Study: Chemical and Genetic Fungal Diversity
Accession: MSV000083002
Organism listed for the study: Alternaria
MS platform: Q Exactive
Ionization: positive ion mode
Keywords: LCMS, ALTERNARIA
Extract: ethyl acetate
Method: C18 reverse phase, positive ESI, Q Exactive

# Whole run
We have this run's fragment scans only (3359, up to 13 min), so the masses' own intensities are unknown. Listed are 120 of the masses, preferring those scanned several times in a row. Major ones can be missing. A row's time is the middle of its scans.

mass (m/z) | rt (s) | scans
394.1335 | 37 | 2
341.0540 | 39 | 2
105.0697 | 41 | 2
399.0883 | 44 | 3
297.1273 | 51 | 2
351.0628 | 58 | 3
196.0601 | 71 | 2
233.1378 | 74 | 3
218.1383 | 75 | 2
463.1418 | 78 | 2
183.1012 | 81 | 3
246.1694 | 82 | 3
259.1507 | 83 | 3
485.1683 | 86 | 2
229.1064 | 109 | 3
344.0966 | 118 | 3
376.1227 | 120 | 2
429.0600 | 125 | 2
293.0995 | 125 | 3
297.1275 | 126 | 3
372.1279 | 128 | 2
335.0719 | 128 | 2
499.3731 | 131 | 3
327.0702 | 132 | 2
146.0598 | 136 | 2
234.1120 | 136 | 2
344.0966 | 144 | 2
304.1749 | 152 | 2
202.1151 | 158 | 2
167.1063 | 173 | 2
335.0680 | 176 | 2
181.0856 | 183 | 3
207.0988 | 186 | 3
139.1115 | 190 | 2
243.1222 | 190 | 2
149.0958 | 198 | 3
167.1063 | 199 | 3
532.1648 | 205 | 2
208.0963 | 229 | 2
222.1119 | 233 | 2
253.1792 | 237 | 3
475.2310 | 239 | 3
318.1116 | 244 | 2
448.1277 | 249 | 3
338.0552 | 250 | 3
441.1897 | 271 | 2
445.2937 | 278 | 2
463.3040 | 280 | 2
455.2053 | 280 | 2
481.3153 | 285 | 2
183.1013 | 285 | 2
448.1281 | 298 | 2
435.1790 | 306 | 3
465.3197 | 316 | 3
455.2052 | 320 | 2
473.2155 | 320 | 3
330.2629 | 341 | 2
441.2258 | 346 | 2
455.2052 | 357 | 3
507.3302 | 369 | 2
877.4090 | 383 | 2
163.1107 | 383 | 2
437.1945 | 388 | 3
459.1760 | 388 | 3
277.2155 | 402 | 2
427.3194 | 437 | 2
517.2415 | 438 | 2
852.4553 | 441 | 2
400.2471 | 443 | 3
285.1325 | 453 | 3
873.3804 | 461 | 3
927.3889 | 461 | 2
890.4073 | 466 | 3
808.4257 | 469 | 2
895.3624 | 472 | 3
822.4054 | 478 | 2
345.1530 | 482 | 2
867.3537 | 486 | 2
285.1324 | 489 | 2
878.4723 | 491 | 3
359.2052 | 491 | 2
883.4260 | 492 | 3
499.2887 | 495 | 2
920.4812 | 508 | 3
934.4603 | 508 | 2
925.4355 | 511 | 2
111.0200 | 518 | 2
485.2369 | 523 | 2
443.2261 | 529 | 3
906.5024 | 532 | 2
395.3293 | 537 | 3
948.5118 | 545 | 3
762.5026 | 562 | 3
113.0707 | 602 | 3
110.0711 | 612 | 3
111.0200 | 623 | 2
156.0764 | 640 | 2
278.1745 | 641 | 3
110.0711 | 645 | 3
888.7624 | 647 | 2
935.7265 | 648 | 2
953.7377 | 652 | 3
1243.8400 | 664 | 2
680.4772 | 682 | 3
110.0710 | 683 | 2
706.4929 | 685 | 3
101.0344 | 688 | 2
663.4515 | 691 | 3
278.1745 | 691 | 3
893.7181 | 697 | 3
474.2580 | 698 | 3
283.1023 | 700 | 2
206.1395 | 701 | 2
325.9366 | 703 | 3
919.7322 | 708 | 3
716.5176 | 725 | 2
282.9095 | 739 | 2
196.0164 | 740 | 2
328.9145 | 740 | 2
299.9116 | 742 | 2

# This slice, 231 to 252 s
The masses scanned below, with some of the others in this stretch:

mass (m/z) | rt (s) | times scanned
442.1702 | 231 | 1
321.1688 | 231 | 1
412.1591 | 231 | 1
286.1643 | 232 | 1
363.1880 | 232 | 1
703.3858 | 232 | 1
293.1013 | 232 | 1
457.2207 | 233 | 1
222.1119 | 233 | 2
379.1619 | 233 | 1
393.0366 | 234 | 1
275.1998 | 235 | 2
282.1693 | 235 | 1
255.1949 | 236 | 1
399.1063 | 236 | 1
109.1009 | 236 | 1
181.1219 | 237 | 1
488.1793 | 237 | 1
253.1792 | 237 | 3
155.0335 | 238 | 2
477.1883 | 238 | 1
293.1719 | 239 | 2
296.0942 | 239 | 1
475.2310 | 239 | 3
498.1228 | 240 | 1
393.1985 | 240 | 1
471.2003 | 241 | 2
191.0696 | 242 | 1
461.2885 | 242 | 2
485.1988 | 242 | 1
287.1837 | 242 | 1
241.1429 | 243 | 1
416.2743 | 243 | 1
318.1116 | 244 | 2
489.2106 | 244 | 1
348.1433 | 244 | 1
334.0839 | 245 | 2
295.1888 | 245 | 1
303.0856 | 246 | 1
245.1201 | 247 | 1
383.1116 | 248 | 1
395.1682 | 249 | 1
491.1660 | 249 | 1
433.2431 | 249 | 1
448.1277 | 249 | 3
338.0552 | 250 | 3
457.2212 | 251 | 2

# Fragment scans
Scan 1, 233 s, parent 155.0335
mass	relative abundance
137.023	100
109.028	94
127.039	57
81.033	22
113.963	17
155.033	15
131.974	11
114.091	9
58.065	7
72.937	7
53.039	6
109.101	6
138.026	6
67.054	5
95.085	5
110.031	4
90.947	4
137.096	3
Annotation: Neutral losses: H2O to 137.023, CO to 127.039, CH2O2 to 109.028, C2H2O3 to 81.033. Ion C7H7O4+, likely [M+H]+ of C7H6O4; structure open.

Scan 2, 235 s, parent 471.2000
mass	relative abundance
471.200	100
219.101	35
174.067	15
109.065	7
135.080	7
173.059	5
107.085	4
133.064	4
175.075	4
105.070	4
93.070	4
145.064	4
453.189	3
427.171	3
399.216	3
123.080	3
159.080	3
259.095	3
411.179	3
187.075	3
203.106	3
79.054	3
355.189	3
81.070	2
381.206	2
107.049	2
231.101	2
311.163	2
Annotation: Assigned product ions: 219.101 C13H15O3+, 135.080 C9H11O+, 109.065 C7H9O+. Ion formula C26H31O8+; adduct and structure open.

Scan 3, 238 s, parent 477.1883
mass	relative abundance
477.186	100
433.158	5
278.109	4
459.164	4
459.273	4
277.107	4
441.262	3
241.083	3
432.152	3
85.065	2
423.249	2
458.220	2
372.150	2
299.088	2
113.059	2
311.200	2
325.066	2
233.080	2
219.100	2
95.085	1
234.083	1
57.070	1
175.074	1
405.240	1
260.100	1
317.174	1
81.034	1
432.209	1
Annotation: Probably not a sample metabolite as such: calcium adduct ion, CaC16H38N2O9Cl+.

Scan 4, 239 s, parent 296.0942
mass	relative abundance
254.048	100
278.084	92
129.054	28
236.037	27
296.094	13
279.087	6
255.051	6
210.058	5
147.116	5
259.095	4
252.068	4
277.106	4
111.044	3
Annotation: Neutral losses: H2O to 278.084, C3H6 to 254.048. Low-mass fragments fit 129.054 C6H9O3+. Formula candidates: C14H18NO4S+, score 0.90. Top candidate: [M+H]+ of C14H17NO4S.

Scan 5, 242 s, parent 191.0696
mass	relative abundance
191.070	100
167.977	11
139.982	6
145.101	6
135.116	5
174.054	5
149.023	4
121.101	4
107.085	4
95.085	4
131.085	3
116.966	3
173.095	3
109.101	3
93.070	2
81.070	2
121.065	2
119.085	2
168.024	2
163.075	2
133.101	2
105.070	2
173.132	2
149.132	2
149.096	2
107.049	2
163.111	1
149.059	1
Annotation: Neutral losses: CO to 163.075, C2H2O to 149.059, C3H6 to 149.023, C3H2O3 to 105.070. Best ion formula, uncertain: C11H11O3+. This scan alone may not settle the call.

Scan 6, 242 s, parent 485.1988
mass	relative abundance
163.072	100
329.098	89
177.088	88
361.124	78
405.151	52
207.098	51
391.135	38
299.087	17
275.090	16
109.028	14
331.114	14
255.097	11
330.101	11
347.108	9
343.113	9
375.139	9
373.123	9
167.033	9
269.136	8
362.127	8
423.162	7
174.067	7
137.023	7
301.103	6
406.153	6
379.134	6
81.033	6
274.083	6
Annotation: Low-mass fragments fit 109.028 C6H5O2+, 81.033 C5H5O+.

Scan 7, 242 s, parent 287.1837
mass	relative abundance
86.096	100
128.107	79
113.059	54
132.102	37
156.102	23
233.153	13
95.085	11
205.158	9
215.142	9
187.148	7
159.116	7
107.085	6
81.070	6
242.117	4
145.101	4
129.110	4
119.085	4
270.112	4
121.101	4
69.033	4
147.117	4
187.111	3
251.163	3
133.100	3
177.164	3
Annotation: Neutral losses: 3 H2O to 233.153. Low-mass fragments fit 159.116 C12H15+, 128.107 C7H14NO+, 113.059 C6H9O2+, 95.085 C7H11+, 86.096 C5H12N+.

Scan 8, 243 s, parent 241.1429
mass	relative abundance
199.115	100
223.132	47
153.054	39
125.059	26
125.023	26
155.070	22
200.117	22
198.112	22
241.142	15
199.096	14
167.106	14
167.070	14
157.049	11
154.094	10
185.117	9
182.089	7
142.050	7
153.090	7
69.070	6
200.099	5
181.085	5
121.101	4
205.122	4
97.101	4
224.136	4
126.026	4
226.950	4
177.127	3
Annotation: Neutral losses: H2O to 223.132, C3H6 to 199.096. Assigned ions: 223.132 C13H19O3+, 153.054 C8H9O3+, 125.059 C7H9O2+, 125.023 C6H5O3+. Ion C13H21O4+, likely [M+H]+ of C13H20O4; structure open.

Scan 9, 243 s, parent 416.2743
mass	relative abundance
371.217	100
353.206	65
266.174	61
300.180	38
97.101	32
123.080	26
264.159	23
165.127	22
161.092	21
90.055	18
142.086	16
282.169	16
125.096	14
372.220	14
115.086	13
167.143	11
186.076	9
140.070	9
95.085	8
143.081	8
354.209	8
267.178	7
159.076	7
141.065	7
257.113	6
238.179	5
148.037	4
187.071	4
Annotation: Neutral losses: C2H7N to 371.217. Low-mass fragments fit 165.127 C11H17O+, 161.092 C6H13N2O3+, 123.080 C8H11O+, 97.101 C7H13+, 90.055 C3H8NO2+. Formula candidates: C20H38N3O6+, score 0.48.

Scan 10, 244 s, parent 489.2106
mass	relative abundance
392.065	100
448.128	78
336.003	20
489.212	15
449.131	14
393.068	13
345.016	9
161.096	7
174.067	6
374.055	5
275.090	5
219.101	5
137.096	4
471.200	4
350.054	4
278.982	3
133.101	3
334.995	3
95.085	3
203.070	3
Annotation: Best ion formula, uncertain: C26H33O9+. This ion alone may not settle the call. Much of the strong signal is not assigned to this ion.

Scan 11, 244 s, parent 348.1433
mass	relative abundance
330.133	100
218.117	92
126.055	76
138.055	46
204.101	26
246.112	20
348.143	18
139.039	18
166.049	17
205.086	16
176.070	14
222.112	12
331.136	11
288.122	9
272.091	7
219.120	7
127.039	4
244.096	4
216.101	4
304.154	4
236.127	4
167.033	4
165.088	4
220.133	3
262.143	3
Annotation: Ion C18H22NO6+, likely [M+H]+ of C18H21NO6; structure open.

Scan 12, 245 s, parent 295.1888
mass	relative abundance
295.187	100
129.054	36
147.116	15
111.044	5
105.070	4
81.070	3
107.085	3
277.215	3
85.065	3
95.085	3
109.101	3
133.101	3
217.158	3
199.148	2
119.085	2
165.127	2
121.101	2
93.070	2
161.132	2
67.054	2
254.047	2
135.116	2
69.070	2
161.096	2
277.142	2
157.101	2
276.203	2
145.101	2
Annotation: Low-mass fragments fit 147.116 C11H15+, 129.054 C6H9O3+, 111.044 C6H7O2+, 105.070 C8H9+, 81.070 C6H9+. Formula candidates: C17H27O4+, score 0.81. Top candidate: [M+H]+ of C17H26O4.

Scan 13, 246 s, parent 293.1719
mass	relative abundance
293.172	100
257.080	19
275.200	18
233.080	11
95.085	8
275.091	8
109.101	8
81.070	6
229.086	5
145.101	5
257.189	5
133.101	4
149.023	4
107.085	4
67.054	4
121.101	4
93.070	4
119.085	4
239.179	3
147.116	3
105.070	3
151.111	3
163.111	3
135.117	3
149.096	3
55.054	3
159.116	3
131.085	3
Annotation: Ion C15H26NaO4+, likely [M+Na]+ of C15H26O4; structure open.

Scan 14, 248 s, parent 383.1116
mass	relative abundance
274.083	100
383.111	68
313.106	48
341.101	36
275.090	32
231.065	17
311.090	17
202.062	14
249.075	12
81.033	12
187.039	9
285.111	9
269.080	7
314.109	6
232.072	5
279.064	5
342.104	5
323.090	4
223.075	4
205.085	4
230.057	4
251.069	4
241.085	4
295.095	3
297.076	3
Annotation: Ion formula C21H19O7+; adduct and structure open.

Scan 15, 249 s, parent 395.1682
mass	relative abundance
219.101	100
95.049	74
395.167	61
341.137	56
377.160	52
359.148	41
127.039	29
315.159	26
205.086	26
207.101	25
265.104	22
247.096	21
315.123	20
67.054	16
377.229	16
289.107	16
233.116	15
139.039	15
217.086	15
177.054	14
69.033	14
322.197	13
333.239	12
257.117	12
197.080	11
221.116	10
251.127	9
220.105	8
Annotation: Neutral losses: 2 H2O to 359.148, 3 H2O to 341.137, C6H10O5 to 233.116. Assigned product ions: 377.160 C20H25O7+, 341.137 C20H21O5+, 219.101 C13H15O3+, 95.049 C6H7O+. Best ion formula, uncertain: C20H27O8+.

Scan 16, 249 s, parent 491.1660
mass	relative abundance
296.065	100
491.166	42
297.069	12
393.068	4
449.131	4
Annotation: Ion formula C26H28NaO8+; adduct and structure open. This ion alone may not settle the call.

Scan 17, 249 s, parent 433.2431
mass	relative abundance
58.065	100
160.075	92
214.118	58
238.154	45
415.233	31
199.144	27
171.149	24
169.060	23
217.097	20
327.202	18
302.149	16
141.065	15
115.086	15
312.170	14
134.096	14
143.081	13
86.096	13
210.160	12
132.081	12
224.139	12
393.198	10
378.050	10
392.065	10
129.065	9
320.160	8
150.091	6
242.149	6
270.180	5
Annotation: Neutral losses: H2O to 415.233. Fragments: 238.154 C12H20N3O2+, 214.118 C9H16N3O3+, 160.075 C10H10NO+, 58.065 C3H8N+. [M+H]+ of C22H32N4O5; a weak lead is CC(C)CC1NC(=O)C(C)N(C)C(=O)CNC(=O)C(C(O)c2ccccc2)N(C)C1=O or something close to it. Class: Carboxylic acids and derivatives.

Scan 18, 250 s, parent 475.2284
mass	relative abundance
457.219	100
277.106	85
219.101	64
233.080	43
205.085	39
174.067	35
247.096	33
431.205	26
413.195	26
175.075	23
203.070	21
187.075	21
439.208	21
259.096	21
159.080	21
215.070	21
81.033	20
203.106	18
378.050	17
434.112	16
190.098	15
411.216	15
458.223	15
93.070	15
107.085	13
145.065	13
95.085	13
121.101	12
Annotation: Neutral losses: 2 H2O to 439.208. Low-mass fragments fit 121.101 C9H13+, 107.085 C8H11+, 95.085 C7H11+, 93.070 C7H9+, 81.033 C5H5O+. Formula candidates: C24H36NaO8+, score 0.68. Top candidate: [M+Na]+ of C24H36O8.

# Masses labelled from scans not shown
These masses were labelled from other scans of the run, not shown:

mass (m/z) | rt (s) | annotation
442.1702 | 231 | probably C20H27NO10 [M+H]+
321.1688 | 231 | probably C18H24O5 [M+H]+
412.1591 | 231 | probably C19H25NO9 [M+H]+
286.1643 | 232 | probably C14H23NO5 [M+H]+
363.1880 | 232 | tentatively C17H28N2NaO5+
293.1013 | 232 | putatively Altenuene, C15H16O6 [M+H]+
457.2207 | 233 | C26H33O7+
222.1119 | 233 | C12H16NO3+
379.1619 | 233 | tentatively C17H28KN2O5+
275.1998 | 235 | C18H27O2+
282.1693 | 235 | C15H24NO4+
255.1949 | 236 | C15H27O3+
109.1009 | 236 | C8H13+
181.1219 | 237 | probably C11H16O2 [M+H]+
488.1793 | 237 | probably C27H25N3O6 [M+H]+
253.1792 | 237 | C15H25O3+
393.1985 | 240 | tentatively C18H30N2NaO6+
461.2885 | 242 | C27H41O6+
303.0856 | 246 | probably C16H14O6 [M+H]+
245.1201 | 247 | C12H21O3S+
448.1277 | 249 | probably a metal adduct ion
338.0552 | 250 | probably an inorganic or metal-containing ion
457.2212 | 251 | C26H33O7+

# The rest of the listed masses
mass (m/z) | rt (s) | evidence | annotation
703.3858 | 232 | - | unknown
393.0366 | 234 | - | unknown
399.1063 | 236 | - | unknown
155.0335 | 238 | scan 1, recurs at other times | probably C7H6O4 [M+H]+ (perhaps background, or a peak's tail)
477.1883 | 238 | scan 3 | probably a calcium adduct ion
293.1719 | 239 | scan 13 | probably C15H26O4 [M+Na]+
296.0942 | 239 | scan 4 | unknown
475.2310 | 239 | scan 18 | unknown
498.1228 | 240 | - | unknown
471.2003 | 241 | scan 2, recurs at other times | C26H31O8+ (perhaps background, or a peak's tail)
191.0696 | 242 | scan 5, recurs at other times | tentatively C11H11O3+ (perhaps background, or a peak's tail)
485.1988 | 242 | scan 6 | unknown
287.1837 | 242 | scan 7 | unknown
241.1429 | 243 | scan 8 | probably C13H20O4 [M+H]+
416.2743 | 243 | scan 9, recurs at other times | unknown (perhaps background, or a peak's tail)
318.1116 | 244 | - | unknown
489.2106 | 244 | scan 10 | tentatively C26H33O9+ (the spectrum may be mixed)
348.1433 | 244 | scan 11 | probably C18H21NO6 [M+H]+
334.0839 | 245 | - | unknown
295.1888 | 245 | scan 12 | unknown
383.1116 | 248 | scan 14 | C21H19O7+
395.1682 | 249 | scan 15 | tentatively C20H27O8+
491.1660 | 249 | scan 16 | probably C26H28NaO8+
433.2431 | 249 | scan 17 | tentatively CC(C)CC1NC(=O)C(C)N(C)C(=O)CNC(=O)C(C(O)c2ccccc2)N(C)C1=O or an isomer, C22H32N4O5 [M+H]+